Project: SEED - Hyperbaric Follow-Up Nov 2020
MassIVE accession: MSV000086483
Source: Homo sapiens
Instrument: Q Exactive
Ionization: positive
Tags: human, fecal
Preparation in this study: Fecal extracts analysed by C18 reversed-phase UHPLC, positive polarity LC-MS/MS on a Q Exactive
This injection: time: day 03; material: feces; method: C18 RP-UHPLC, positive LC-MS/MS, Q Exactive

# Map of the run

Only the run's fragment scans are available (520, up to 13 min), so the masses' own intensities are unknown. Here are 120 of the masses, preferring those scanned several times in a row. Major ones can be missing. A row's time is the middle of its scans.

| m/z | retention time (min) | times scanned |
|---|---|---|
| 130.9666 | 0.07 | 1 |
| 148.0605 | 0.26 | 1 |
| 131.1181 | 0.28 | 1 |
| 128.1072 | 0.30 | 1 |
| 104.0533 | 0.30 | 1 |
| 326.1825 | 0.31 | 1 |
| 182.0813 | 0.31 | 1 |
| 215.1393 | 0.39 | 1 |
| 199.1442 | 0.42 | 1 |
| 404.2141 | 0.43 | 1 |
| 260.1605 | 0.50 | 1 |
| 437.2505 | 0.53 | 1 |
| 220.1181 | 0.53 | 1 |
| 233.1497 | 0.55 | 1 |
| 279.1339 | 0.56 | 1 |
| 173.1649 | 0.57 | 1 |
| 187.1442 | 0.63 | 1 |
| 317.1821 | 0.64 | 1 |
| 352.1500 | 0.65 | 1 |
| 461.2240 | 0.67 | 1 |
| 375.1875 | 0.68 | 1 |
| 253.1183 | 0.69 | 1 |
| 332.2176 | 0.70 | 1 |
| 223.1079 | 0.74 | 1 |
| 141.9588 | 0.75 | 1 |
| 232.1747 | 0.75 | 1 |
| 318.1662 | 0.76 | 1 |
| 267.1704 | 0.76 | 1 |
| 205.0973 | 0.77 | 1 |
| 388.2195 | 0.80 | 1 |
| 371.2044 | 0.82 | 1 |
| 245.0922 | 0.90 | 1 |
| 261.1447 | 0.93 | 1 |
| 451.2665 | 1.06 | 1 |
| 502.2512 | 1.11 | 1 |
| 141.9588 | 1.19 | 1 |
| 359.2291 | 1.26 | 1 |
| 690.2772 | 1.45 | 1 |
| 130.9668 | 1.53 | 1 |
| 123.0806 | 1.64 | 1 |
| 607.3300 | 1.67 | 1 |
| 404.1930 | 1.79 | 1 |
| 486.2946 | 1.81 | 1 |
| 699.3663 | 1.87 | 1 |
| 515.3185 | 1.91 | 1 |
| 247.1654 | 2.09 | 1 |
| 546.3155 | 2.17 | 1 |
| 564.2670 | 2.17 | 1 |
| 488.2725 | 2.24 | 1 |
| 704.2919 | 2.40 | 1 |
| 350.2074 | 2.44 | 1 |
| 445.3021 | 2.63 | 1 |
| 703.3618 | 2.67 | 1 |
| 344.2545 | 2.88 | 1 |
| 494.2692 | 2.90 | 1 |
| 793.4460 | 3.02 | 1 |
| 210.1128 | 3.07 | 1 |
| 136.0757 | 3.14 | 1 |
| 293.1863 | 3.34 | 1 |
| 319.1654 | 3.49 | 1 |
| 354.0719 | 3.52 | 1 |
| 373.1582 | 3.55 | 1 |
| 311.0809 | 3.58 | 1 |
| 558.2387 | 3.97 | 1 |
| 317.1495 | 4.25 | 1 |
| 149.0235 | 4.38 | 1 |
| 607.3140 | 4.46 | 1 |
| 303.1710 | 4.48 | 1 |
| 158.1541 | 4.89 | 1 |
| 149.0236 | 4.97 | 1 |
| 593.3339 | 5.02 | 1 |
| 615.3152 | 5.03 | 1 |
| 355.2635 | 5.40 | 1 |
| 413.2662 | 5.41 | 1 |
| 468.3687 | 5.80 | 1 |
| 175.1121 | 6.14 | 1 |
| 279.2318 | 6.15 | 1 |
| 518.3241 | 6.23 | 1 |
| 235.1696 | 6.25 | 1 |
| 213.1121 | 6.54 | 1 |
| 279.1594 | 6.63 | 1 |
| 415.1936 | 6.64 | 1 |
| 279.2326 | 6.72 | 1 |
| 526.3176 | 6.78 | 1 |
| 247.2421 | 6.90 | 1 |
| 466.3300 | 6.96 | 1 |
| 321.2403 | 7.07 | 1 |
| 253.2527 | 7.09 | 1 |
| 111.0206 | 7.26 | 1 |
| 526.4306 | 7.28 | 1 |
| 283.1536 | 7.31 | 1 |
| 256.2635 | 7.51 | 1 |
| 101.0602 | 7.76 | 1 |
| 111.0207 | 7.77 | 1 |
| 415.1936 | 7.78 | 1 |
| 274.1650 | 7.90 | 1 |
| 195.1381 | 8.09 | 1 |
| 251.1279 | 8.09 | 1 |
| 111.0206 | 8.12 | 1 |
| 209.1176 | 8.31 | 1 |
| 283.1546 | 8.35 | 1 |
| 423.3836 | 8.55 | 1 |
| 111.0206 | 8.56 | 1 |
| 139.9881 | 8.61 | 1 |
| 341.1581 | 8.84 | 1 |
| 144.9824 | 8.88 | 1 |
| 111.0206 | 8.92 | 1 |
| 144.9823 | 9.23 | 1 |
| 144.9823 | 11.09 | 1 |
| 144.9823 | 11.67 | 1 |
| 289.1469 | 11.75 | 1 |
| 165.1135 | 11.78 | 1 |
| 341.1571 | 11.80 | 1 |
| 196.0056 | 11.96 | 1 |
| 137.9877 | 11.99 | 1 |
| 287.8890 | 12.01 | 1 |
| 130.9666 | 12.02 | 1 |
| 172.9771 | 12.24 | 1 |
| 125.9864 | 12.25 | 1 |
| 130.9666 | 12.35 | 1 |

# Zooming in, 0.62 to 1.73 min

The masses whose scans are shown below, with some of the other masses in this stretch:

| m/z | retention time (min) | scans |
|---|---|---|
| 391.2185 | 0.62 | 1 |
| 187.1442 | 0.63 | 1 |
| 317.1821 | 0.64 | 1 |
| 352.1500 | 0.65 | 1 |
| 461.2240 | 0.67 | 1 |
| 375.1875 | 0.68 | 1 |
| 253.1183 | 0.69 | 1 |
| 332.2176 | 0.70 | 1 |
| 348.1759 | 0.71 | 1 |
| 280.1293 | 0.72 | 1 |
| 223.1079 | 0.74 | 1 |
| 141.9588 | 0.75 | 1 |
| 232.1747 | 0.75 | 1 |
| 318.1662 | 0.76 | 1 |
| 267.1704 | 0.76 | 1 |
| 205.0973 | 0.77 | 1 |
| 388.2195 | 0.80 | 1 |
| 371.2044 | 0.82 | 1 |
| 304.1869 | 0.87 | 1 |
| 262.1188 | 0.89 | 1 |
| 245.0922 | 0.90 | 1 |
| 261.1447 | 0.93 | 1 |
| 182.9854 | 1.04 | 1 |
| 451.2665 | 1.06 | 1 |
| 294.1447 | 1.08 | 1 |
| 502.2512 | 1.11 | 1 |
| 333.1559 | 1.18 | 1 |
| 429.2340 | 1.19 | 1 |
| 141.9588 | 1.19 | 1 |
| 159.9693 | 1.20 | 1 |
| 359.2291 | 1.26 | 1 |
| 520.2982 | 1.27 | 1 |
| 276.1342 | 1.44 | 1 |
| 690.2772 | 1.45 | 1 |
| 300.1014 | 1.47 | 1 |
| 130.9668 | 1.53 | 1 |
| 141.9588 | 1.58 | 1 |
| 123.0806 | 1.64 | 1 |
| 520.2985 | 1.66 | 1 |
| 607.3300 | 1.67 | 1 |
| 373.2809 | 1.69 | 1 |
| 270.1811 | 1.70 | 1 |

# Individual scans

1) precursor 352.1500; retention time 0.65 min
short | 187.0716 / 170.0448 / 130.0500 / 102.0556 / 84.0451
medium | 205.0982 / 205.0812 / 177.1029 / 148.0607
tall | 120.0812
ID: Likely Phe-Gly-Glu, NC(Cc1ccccc1)C(=O)NCC(=O)NC(CCC(=O)O)C(=O)O or a close isomer (C16H21N3O6, [M+H]+). Class: Polypeptides.
Peak formulas, by exact mass: m/z 205.0982 C11H13N2O2+ (loss of C5H9NO4); m/z 187.0716 C7H11N2O4+ (loss of C9H11NO2); m/z 177.1029 C10H13N2O+ (loss of C6H9NO5); m/z 170.0448 C7H8NO4+ (loss of C9H14N2O2); m/z 148.0607 C5H10NO4+; m/z 130.0500 C5H8NO3+; m/z 120.0812 C8H10N+; m/z 102.0556 C4H8NO2+; m/z 84.0451 C4H6NO+

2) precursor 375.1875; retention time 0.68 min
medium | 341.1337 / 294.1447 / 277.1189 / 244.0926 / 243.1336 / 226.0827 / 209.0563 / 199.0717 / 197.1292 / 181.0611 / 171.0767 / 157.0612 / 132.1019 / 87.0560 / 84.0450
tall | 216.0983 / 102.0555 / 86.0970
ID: Likely formula C15H26N4O7 ([M+H]+, ion C15H27N4O7+).
Peak formulas, by exact mass: m/z 294.1447 C14H20N3O4+; m/z 277.1189 C14H17N2O4+; m/z 244.0926 C9H14N3O5+ (loss of C6H13NO2); m/z 243.1336 C11H19N2O4+ (loss of C4H8N2O3); m/z 226.0827 C9H12N3O4+ (loss of C6H15NO3); m/z 216.0983 C8H14N3O4+ (loss of C7H13NO3); m/z 199.0717 C8H11N2O4+ (loss of C7H16N2O3); m/z 197.1292 C10H17N2O2+ (loss of C5H10N2O5); m/z 181.0611 C8H9N2O3+ (loss of C7H18N2O4); m/z 171.0767 C7H11N2O3+; m/z 157.0612 C6H9N2O3+; m/z 132.1019 C6H14NO2+; m/z 102.0555 C4H8NO2+; m/z 87.0560 C3H7N2O+; m/z 86.0970 C5H12N+; m/z 84.0450 C4H6NO+
Possible structures for C15H26N4O7 [M+H]+ (probability): Asn-Glu-Ile, CCC(C)C(NC(=O)C(CCC(=O)O)NC(=O)C(N)CC(N)=O)C(=O)O, p=0.07; Asn-Glu-Leu, CC(C)CC(NC(=O)C(CCC(=O)O)NC(=O)C(N)CC(N)=O)C(=O)O, p=0.06; other, p=0.87

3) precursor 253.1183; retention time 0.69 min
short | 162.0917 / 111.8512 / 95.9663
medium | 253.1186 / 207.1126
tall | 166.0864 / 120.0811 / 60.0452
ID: [M+H]+ of C12H16N2O4: Ser-phe, NC(CO)C(=O)NC(Cc1ccccc1)C(=O)O, or an isomer much like it. Class: Carboxylic acids and derivatives.
Peak formulas, by exact mass: m/z 253.1186 precursor; m/z 207.1126 C11H15N2O2+ (loss of CH2O2); m/z 166.0864 C9H12NO2+ (loss of C3H5NO2); m/z 162.0917 C10H12NO+ (loss of C2H5NO3); m/z 120.0811 C8H10N+ (loss of C4H7NO4); m/z 60.0452 C2H6NO+ (loss of C10H11NO3)

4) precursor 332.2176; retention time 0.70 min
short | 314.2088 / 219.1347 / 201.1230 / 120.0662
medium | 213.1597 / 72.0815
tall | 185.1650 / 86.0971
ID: Likely formula C15H29N3O5 ([M+H]+, ion C15H30N3O5+).
Peak formulas, by exact mass: m/z 314.2088 C15H28N3O4+ (loss of H2O); m/z 219.1347 C9H19N2O4+ (loss of C6H11NO); m/z 213.1597 C11H21N2O2+ (loss of C4H9NO3); m/z 201.1230 C9H17N2O3+ (loss of C6H13NO2); m/z 185.1650 C10H21N2O+ (loss of C5H9NO4); m/z 120.0662 C4H10NO3+; m/z 86.0971 C5H12N+; m/z 72.0815 C4H10N+
Possible structures for C15H29N3O5 [M+H]+ (probability): Leu-Val-Thr, CC(C)CC(N)C(=O)NC(C(=O)NC(C(=O)O)C(C)O)C(C)C, p=0.09; Ile-Val-Thr, CCC(C)C(N)C(=O)NC(C(=O)NC(C(=O)O)C(C)O)C(C)C, p=0.03; other, p=0.88

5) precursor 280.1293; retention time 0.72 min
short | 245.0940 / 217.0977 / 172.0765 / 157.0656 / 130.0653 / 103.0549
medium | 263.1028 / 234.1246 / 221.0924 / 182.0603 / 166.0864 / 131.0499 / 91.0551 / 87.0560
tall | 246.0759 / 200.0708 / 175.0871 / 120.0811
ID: C13H17N3O4, seen as [M+H]+. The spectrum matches asparaginyl-phenylalanine, N(C(=O)C(N)CC(N)=O)C(Cc1ccccc1)C(=O)O (MSI level 2).
Peak formulas, by exact mass: m/z 263.1028 C13H15N2O4+ (loss of NH3); m/z 234.1246 C12H16N3O2+ (loss of CH2O2); m/z 221.0924 C11H13N2O3+ from *C(N)C(=O)NC(Cc1ccccc1)C(=O)O; m/z 217.0977 C12H13N2O2+ (loss of CH5NO2); m/z 200.0708 C12H10NO2+; m/z 182.0603 C12H8NO+; m/z 175.0871 C10H11N2O+ (loss of C3H7NO3); m/z 172.0765 C11H10NO+ (loss of C2H8N2O3); m/z 166.0864 C9H12NO2+ from *NC(Cc1ccccc1)C(=O)O; m/z 157.0656 C11H9O+ (loss of C2H9N3O3); m/z 131.0499 C9H7O+ (loss of C4H11N3O3); m/z 130.0653 C9H8N+ (loss of C4H10N2O4); m/z 120.0811 C8H10N+ phenylalanine immonium; m/z 103.0549 C8H7+ (loss of C5H11N3O4); m/z 91.0551 C7H7+ benzyl/tropylium; m/z 87.0560 C3H7N2O+ (loss of C10H11NO3)

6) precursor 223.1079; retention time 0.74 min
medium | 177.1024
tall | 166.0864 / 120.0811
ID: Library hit: Glycyl-L-phenylalanine; C11H14N2O3; [M+H]+; c1ccc(CC(NC(=O)CN)C(=O)O)cc1.
Peak formulas, by exact mass: m/z 177.1024 C10H13N2O+ (loss of CH2O2); m/z 166.0864 C9H12NO2+ from *NC(Cc1ccccc1)C(=O)O; m/z 120.0811 C8H10N+ phenylalanine immonium

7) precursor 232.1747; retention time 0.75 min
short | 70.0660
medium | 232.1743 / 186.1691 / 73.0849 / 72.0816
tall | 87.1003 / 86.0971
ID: Neutral losses: CH2O2 to 186.1691. Small ions: 86.0971 C5H12N+. Often a marker: 86.0971 (leucine or isoleucine immonium); isomers are possible. No confident formula. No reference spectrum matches.

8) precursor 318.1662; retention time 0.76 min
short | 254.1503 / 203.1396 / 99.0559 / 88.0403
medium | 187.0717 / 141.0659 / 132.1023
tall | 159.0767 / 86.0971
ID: Likely formula C13H23N3O6 ([M+H]+, ion C13H24N3O6+). Class: Polypeptides.
Peak formulas, by exact mass: m/z 254.1503 C12H20N3O3+ (loss of CH2O2 + H2O); m/z 203.1396 C9H19N2O3+ (loss of C4H5NO3); m/z 187.0717 C7H11N2O4+ (loss of C6H13NO2); m/z 159.0767 C6H11N2O3+ (loss of C7H13NO3); m/z 141.0659 C6H9N2O2+ (loss of C7H15NO4); m/z 132.1023 C6H14NO2+ (loss of C7H10N2O4); m/z 99.0559 C4H7N2O+; m/z 88.0403 C3H6NO2+; m/z 86.0971 C5H12N+
Possible structures for C13H23N3O6 [M+H]+ (probability): Asp-Ala-Leu, CC(C)CC(NC(=O)C(C)NC(=O)C(N)CC(=O)O)C(=O)O, p=0.18; Asp-Ala-Ile, CCC(C)C(NC(=O)C(C)NC(=O)C(N)CC(=O)O)C(=O)O, p=0.11; other, p=0.71

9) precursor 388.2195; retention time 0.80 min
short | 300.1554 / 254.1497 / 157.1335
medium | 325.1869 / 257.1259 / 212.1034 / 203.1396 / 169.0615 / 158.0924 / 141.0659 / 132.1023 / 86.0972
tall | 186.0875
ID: Likely formula C16H29N5O6 ([M+H]+, ion C16H30N5O6+).
Peak formulas, by exact mass: m/z 325.1869 C15H25N4O4+ (loss of CH5NO2); m/z 300.1554 C13H22N3O5+ (loss of C3H8N2O); m/z 257.1259 C10H17N4O4+ (loss of C6H13NO2); m/z 254.1497 C12H20N3O3+ (loss of C4H10N2O3); m/z 212.1034 C9H14N3O3+ (loss of C7H16N2O3); m/z 203.1396 C9H19N2O3+ (loss of C7H11N3O3); m/z 186.0875 C7H12N3O3+; m/z 169.0615 C7H9N2O3+; m/z 158.0924 C6H12N3O2+; m/z 157.1335 C8H17N2O+; m/z 141.0659 C6H9N2O2+; m/z 132.1023 C6H14NO2+; m/z 86.0972 C5H12N+

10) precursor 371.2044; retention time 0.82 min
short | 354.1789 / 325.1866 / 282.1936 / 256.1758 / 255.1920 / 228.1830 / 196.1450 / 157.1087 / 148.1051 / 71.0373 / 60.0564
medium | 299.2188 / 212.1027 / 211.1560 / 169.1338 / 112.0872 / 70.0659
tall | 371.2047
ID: Neutral losses: NH3 to 354.1789. Small ions: 169.1338 C9H17N2O+, 157.1087 C6H13N4O+, 112.0872 C5H10N3+. No confident formula. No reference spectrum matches.

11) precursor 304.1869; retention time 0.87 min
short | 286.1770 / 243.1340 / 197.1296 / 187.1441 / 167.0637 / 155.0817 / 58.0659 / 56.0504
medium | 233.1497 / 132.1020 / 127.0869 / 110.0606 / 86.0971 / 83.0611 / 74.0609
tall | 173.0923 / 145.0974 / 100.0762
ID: Likely formula C13H25N3O5 ([M+H]+, ion C13H26N3O5+). Class: Polypeptides.
Peak formulas, by exact mass: m/z 286.1770 C13H24N3O4+ (loss of H2O); m/z 243.1340 C11H19N2O4+ (loss of C2H7NO); m/z 233.1497 C10H21N2O4+ (loss of C3H5NO); m/z 197.1296 C10H17N2O2+ (loss of C3H9NO3); m/z 187.1441 C9H19N2O2+ (loss of C4H7NO3); m/z 173.0923 C7H13N2O3+ (loss of C6H13NO2); m/z 155.0817 C7H11N2O2+ (loss of C6H15NO3); m/z 145.0974 C6H13N2O2+ (loss of C7H13NO3); m/z 132.1020 C6H14NO2+ (loss of C7H12N2O3); m/z 127.0869 C6H11N2O+ (loss of C7H15NO4); m/z 110.0606 C6H8NO+ (loss of C7H18N2O4); m/z 100.0762 C5H10NO+; m/z 86.0971 C5H12N+; m/z 83.0611 C4H7N2+; m/z 74.0609 C3H8NO+; m/z 58.0659 C3H8N+; m/z 56.0504 C3H6N+
Possible structures for C13H25N3O5 [M+H]+ (probability): Ala-Thr-Leu, CC(C)CC(NC(=O)C(NC(=O)C(C)N)C(C)O)C(=O)O, p=0.11; Thr-Ala-Leu, CC(C)CC(NC(=O)C(C)NC(=O)C(N)C(C)O)C(=O)O, p=0.06; Ala-Thr-Ile, CCC(C)C(NC(=O)C(NC(=O)C(C)N)C(C)O)C(=O)O, p=0.04; other, p=0.79

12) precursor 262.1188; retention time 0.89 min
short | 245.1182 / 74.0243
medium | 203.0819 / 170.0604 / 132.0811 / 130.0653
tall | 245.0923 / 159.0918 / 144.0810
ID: [M+H]+, C13H15N3O3, O=C(O)CNC(=O)C(N)Cc1c[nH]c2ccccc12, Trp-gly [level 2].
Peak formulas, by exact mass: m/z 245.0923 C13H13N2O3+ (loss of NH3); m/z 203.0819 C11H11N2O2+ (loss of C2H5NO); m/z 170.0604 C11H8NO+ (loss of C2H8N2O2); m/z 159.0918 C10H11N2+ tryptophan immonium; m/z 144.0810 C10H10N+ (loss of C3H6N2O3); m/z 132.0811 C9H10N+ from *Cc1c[nH]c2ccccc12; m/z 130.0653 C9H8N+ indolylmethyl (quinolinium); m/z 74.0243 C2H4NO2+ (loss of C11H12N2O)

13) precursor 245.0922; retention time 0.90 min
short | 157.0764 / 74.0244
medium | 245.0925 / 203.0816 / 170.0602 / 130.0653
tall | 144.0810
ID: Appears at about the same time as scan 12, and together they fit one molecule, C13H15N3O3, as [M+H]+ there and [M+H-NH3]+ here. The ion is then C13H13N2O3+.
Peak formulas, by exact mass: m/z 245.0925 precursor; m/z 203.0816 C11H11N2O2+ (loss of C2H2O); m/z 170.0602 C11H8NO+ (loss of C2H5NO2); m/z 157.0764 C10H9N2+ (loss of C3H4O3); m/z 144.0810 C10H10N+ (loss of C3H3NO3); m/z 130.0653 C9H8N+ (loss of C4H5NO3); m/z 74.0244 C2H4NO2+ (loss of C11H9NO)

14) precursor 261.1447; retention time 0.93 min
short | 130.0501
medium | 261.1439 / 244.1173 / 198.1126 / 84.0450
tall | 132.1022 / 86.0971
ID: [M+H]+, C11H20N2O5, CC(C)CC(N=C(O)CCC(N)C(=O)O)C(=O)O, gamma-Glutamylleucine [level 2] Regioisomers cannot be ruled out by MS2.
Peak formulas, by exact mass: m/z 261.1439 precursor; m/z 198.1126 C10H16NO3+ (loss of CH5NO2); m/z 132.1022 C6H14NO2+ (loss of C5H7NO3); m/z 130.0501 C5H8NO3+ (loss of C6H13NO2); m/z 86.0971 C5H12N+ (loss of C6H9NO5); m/z 84.0450 C4H6NO+ (loss of C7H15NO4)

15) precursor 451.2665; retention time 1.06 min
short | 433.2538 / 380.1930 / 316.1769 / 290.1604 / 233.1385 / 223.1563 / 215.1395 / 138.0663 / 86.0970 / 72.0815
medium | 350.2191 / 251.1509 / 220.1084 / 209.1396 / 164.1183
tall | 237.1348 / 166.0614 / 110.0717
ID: Ion formula probably C21H35N6O5+.
Peak formulas, by exact mass: m/z 380.1930 C17H26N5O5+ (loss of C4H9N); m/z 350.2191 C17H28N5O3+ (loss of C4H7NO2); m/z 316.1769 C16H22N5O2+ (loss of C5H13NO3); m/z 251.1509 C12H19N4O2+; m/z 237.1348 C11H17N4O2+; m/z 233.1385 C11H21O5+; m/z 223.1563 C11H19N4O+; m/z 220.1084 C11H14N3O2+; m/z 215.1395 C10H19N2O3+; m/z 166.0614 C7H8N3O2+; m/z 164.1183 C9H14N3+; m/z 138.0663 C6H8N3O+; m/z 110.0717 C5H8N3+; m/z 86.0970 C5H12N+; m/z 72.0815 C4H10N+

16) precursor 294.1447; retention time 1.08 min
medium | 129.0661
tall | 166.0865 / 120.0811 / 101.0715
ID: Likely Ala-Gly-Phe, CC(N)C(=O)NCC(=O)NC(Cc1ccccc1)C(=O)O or a close isomer (C14H19N3O4, [M+H]+). Class: Polypeptides.
Peak formulas, by exact mass: m/z 166.0865 C9H12NO2+ (loss of C5H8N2O2); m/z 129.0661 C5H9N2O2+ (loss of C9H11NO2); m/z 120.0811 C8H10N+ (loss of C6H10N2O4); m/z 101.0715 C4H9N2O+ (loss of C10H11NO3)

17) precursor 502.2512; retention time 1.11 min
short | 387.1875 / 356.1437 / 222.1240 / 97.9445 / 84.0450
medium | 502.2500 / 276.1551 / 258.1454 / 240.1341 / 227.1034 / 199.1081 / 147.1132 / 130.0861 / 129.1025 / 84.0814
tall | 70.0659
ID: Likely formula C21H35N5O9 ([M+H]+, ion C21H36N5O9+). Class: Polypeptides.
Peak formulas, by exact mass: m/z 502.2500 precursor; m/z 387.1875 C16H27N4O7+ (loss of C5H9NO2); m/z 276.1551 C11H22N3O5+; m/z 258.1454 C11H20N3O4+; m/z 240.1341 C11H18N3O3+; m/z 227.1034 C10H15N2O4+; m/z 222.1240 C11H16N3O2+; m/z 199.1081 C9H15N2O3+; m/z 147.1132 C6H15N2O2+; m/z 130.0861 C6H12NO2+; m/z 129.1025 C6H13N2O+; m/z 84.0814 C5H10N+; m/z 84.0450 C4H6NO+; m/z 70.0659 C4H8N+
Possible structures for C21H35N5O9 [M+H]+ (probability): NCCCCC(NC(=O)C(CCC(=O)O)NC(=O)C(CCC(=O)O)NC(=O)C1CCCN1)C(=O)O (in silico), p=0.11; NCCCCC(NC(=O)C(CCC(=O)O)NC(=O)C1CCCN1C(=O)C(N)CCC(=O)O)C(=O)O (in silico), p=0.03; other, p=0.86

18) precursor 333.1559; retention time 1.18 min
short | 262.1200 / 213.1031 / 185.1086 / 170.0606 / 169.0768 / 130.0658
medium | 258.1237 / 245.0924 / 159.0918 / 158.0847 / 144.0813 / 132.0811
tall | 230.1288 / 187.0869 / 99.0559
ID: Likely CC(N)C(=O)NC(Cc1c[nH]c2ccccc12)C(=O)NCC(=O)O or a close isomer (C16H20N4O4, [M+H]+). Class: Polypeptides.
Peak formulas, by exact mass: m/z 262.1200 C13H16N3O3+ (loss of C3H5NO); m/z 258.1237 C14H16N3O2+ (loss of C2H5NO2); m/z 245.0924 C13H13N2O3+ (loss of C3H8N2O); m/z 230.1288 C13H16N3O+ (loss of C3H5NO3); m/z 213.1031 C13H13N2O+ (loss of C3H8N2O3); m/z 187.0869 C11H11N2O+ (loss of C5H10N2O3); m/z 185.1086 C12H13N2+ (loss of C4H8N2O4); m/z 170.0606 C11H8NO+ (loss of C5H13N3O3); m/z 169.0768 C11H9N2+ (loss of C5H12N2O4); m/z 159.0918 C10H11N2+ (loss of C6H10N2O4); m/z 158.0847 C10H10N2+•; m/z 144.0813 C10H10N+ (loss of C6H11N3O4); m/z 132.0811 C9H10N+; m/z 130.0658 C9H8N+; m/z 99.0559 C4H7N2O+

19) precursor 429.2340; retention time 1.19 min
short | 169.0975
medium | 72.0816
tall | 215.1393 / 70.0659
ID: Likely formula C19H32N4O7 ([M+H]+, ion C19H33N4O7+). Class: Polypeptides.
Peak formulas, by exact mass: m/z 215.1393 C10H19N2O3+; m/z 169.0975 C8H13N2O2+; m/z 72.0816 C4H10N+; m/z 70.0659 C4H8N+
Possible structures for C19H32N4O7 [M+H]+ (probability): CC(C)C(N)C(=O)NC(CC(=O)O)C(=O)N1CCCC1C(=O)NC(C(=O)O)C(C)C (in silico), p=0.22; other, p=0.78

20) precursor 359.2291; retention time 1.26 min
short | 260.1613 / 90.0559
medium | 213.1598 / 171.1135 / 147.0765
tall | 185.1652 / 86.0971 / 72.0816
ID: Likely formula C16H30N4O5 ([M+H]+, ion C16H31N4O5+). Class: Polypeptides.
Peak formulas, by exact mass: m/z 260.1613 C11H22N3O4+ (loss of C5H9NO); m/z 213.1598 C11H21N2O2+ (loss of C5H10N2O3); m/z 185.1652 C10H21N2O+ (loss of C6H10N2O4); m/z 171.1135 C8H15N2O2+ (loss of C8H16N2O3); m/z 147.0765 C5H11N2O3+; m/z 90.0559 C3H8NO2+; m/z 86.0971 C5H12N+; m/z 72.0816 C4H10N+

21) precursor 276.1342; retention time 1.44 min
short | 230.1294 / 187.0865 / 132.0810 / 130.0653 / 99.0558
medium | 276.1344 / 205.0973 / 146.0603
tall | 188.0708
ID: Likely Alanyl-tryptophan, CC(N)C(=O)NC(Cc1c[nH]c2ccccc12)C(=O)O or a close isomer (C14H17N3O3, [M+H]+). Class: Carboxylic acids and derivatives.
Peak formulas, by exact mass: m/z 276.1344 precursor; m/z 230.1294 C13H16N3O+ (loss of CH2O2); m/z 205.0973 C11H13N2O2+ (loss of C3H5NO); m/z 188.0708 C11H10NO2+ (loss of C3H8N2O); m/z 187.0865 C11H11N2O+ (loss of C3H7NO2); m/z 146.0603 C9H8NO+ (loss of C5H10N2O2); m/z 132.0810 C9H10N+ (loss of C5H8N2O3); m/z 130.0653 C9H8N+ (loss of C5H10N2O3); m/z 99.0558 C4H7N2O+ (loss of C10H11NO2)

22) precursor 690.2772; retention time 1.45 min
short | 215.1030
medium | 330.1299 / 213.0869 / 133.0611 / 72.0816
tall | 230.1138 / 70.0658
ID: Likely formula C27H43N7O12S ([M+H]+, ion C27H44N7O12S+).
Peak formulas, by exact mass: m/z 330.1299 C13H20N3O7+; m/z 230.1138 C9H16N3O4+; m/z 215.1030 C9H15N2O4+; m/z 213.0869 C9H13N2O4+; m/z 133.0611 C4H9N2O3+; m/z 72.0816 C4H10N+; m/z 70.0658 C4H8N+

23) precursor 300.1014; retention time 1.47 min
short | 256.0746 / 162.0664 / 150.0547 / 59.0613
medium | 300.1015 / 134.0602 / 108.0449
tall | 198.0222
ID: Likely formula C12H17N3O4S ([M+H]+, ion C12H18N3O4S+). Class: Benzene and substituted derivatives.
Peak formulas, by exact mass: m/z 300.1015 precursor; m/z 198.0222 C8H8NO3S+ (loss of C4H10N2O); m/z 162.0664 C8H8N3O+ (loss of C4H10O3S); m/z 150.0547 C8H8NO2+ (loss of C4H10N2O2S); m/z 134.0602 C8H8NO+ (loss of C4H10N2O3S); m/z 108.0449 C6H6NO+ (loss of C6H12N2O3S); m/z 59.0613 C2H7N2+

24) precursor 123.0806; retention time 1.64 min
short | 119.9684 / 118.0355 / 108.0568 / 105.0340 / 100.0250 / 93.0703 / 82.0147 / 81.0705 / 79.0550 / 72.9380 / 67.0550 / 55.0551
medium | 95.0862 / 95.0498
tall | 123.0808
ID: Likely formula C8H10O ([M+H]+, ion C8H11O+).
Peak formulas, by exact mass: m/z 123.0808 precursor; m/z 95.0862 C7H11+ (loss of CO); m/z 95.0498 C6H7O+ (loss of C2H4); m/z 93.0703 C7H9+ (loss of CH2O); m/z 81.0705 C6H9+ (loss of C2H2O); m/z 79.0550 C6H7+ (loss of C2H4O); m/z 67.0550 C5H7+ (loss of C3H4O); m/z 55.0551 C4H7+ (loss of C4H4O)
Possible structures for C8H10O [M+H]+ (probability): 4-Ethylphenol, CCc1ccc(O)cc1, p=0.07; 1-Phenylethanol, CC(O)c1ccccc1, p=0.07; 2-Ethylphenol, CCc1ccccc1O, p=0.04; 2-Methylbenzyl alcohol, Cc1ccccc1CO, p=0.03; other, p=0.79

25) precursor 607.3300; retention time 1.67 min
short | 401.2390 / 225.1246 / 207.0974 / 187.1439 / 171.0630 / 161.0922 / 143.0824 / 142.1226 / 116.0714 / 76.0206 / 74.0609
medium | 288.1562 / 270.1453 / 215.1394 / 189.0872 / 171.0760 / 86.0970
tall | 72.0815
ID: Likely formula C25H46N6O11 ([M+H]+, ion C25H47N6O11+).
Peak formulas, by exact mass: m/z 401.2390 C17H37O10+; m/z 288.1562 C12H22N3O5+; m/z 270.1453 C12H20N3O4+; m/z 225.1246 C11H17N2O3+; m/z 215.1394 C10H19N2O3+; m/z 207.0974 C7H15N2O5+; m/z 189.0872 C7H13N2O4+; m/z 187.1439 C9H19N2O2+; m/z 171.0760 C7H11N2O3+; m/z 161.0922 C6H13N2O3+; m/z 143.0824 C6H11N2O2+; m/z 142.1226 C8H16NO+; m/z 116.0714 C5H10NO2+; m/z 86.0970 C5H12N+; m/z 74.0609 C3H8NO+; m/z 72.0815 C4H10N+

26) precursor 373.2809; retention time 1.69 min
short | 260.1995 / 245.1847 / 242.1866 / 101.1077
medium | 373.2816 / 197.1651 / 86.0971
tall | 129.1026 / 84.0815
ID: [M+H]+ of C18H36N4O4; a weak lead is Leu-Lys-Leu, CC(C)CC(N)C(=O)NC(CCCCN)C(=O)NC(CC(C)C)C(=O)O or something close to it. Class: Polypeptides.
Peak formulas, by exact mass: m/z 373.2816 precursor; m/z 242.1866 C12H24N3O2+ (loss of C6H13NO2); m/z 197.1651 C11H21N2O+ (loss of C7H16N2O3); m/z 129.1026 C6H13N2O+; m/z 101.1077 C5H13N2+; m/z 86.0971 C5H12N+; m/z 84.0815 C5H10N+

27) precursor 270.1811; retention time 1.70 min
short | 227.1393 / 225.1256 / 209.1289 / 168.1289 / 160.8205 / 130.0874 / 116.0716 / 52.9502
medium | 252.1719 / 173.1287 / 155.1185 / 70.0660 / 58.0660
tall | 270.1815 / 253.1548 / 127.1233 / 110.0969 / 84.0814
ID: Likely formula C13H23N3O3 ([M+H]+, ion C13H24N3O3+). Class: Carboxylic acids and derivatives.
Peak formulas, by exact mass: m/z 270.1815 precursor; m/z 253.1548 C13H21N2O3+ (loss of NH3); m/z 252.1719 C13H22N3O2+ (loss of H2O); m/z 227.1393 C11H19N2O3+ (loss of C2H5N); m/z 209.1289 C11H17N2O2+ (loss of C2H7NO); m/z 173.1287 C8H17N2O2+ (loss of C5H7NO); m/z 155.1185 C8H15N2O+ (loss of C5H9NO2); m/z 130.0874 C6H12NO2+ (loss of C7H12N2O); m/z 127.1233 C7H15N2+ (loss of C6H9NO3); m/z 116.0716 C5H10NO2+ (loss of C8H14N2O); m/z 110.0969 C7H12N+ (loss of C6H12N2O3); m/z 84.0814 C5H10N+ (loss of C8H14N2O3); m/z 70.0660 C4H8N+; m/z 58.0660 C3H8N+

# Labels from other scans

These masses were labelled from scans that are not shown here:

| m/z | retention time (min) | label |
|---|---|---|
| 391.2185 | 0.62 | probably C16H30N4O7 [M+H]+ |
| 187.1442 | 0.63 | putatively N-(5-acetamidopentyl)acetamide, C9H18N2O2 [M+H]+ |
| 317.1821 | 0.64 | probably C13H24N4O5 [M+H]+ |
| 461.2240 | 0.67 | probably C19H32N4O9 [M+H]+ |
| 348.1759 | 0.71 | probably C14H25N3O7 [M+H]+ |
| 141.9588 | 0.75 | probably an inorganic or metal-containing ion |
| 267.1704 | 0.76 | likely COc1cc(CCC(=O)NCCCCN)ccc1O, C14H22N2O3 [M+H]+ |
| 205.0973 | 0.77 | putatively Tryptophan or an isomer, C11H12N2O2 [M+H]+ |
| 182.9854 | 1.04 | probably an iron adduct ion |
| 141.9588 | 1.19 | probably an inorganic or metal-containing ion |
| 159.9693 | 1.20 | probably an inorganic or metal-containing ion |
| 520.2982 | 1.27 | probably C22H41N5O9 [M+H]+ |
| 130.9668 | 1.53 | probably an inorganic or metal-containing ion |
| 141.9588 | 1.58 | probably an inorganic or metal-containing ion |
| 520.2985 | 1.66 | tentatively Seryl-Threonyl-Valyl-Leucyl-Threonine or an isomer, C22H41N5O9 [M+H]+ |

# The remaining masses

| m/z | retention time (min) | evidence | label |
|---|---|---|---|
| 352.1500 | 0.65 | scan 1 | likely Phe-Gly-Glu or an isomer, C16H21N3O6 [M+H]+ |
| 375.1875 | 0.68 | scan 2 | probably C15H26N4O7 [M+H]+ |
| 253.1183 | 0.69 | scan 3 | Ser-phe or an isomer, C12H16N2O4 [M+H]+ |
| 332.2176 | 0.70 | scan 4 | probably C15H29N3O5 [M+H]+ |
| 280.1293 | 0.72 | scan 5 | putatively asparaginyl-phenylalanine, C13H17N3O4 [M+H]+ |
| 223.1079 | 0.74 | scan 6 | putatively Glycyl-L-phenylalanine, C11H14N2O3 [M+H]+ |
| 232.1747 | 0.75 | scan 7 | no label |
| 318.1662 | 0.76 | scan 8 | probably C13H23N3O6 [M+H]+ |
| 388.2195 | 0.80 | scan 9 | probably C16H29N5O6 [M+H]+ |
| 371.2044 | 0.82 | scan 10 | no label |
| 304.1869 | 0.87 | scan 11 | probably C13H25N3O5 [M+H]+ |
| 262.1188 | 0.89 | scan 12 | putatively Trp-gly, C13H15N3O3 [M+H]+ |
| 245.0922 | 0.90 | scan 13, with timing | probably [M+H-NH3]+ of the molecule that gives 262.1188 (putatively Trp-gly) |
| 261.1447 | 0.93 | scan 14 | putatively gamma-Glutamylleucine or an isomer, C11H20N2O5 [M+H]+ |
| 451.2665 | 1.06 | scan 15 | tentatively C21H35N6O5+ |
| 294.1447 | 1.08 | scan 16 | likely Ala-Gly-Phe or an isomer, C14H19N3O4 [M+H]+ |
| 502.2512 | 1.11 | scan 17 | probably C21H35N5O9 [M+H]+ |
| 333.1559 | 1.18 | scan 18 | likely CC(N)C(=O)NC(Cc1c[nH]c2ccccc12)C(=O)NCC(=O)O or an isomer, C16H20N4O4 [M+H]+ |
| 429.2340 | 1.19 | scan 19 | probably C19H32N4O7 [M+H]+ |
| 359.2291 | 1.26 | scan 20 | probably C16H30N4O5 [M+H]+ |
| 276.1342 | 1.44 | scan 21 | likely Alanyl-tryptophan or an isomer, C14H17N3O3 [M+H]+ |
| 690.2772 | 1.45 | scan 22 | probably C27H43N7O12S [M+H]+ |
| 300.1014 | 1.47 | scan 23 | probably C12H17N3O4S [M+H]+ |
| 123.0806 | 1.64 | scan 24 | probably C8H10O [M+H]+ |
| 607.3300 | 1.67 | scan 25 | probably C25H46N6O11 [M+H]+ |
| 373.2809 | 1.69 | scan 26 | tentatively Leu-Lys-Leu or an isomer, C18H36N4O4 [M+H]+ |
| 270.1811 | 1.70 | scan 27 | probably C13H23N3O3 [M+H]+ |

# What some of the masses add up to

- At 0.89 min, 2 masses probably come from one molecule, putatively Trp-gly (C13H15N3O3): 262.1188 [M+H]+ and 245.0922 [M+H-NH3]+.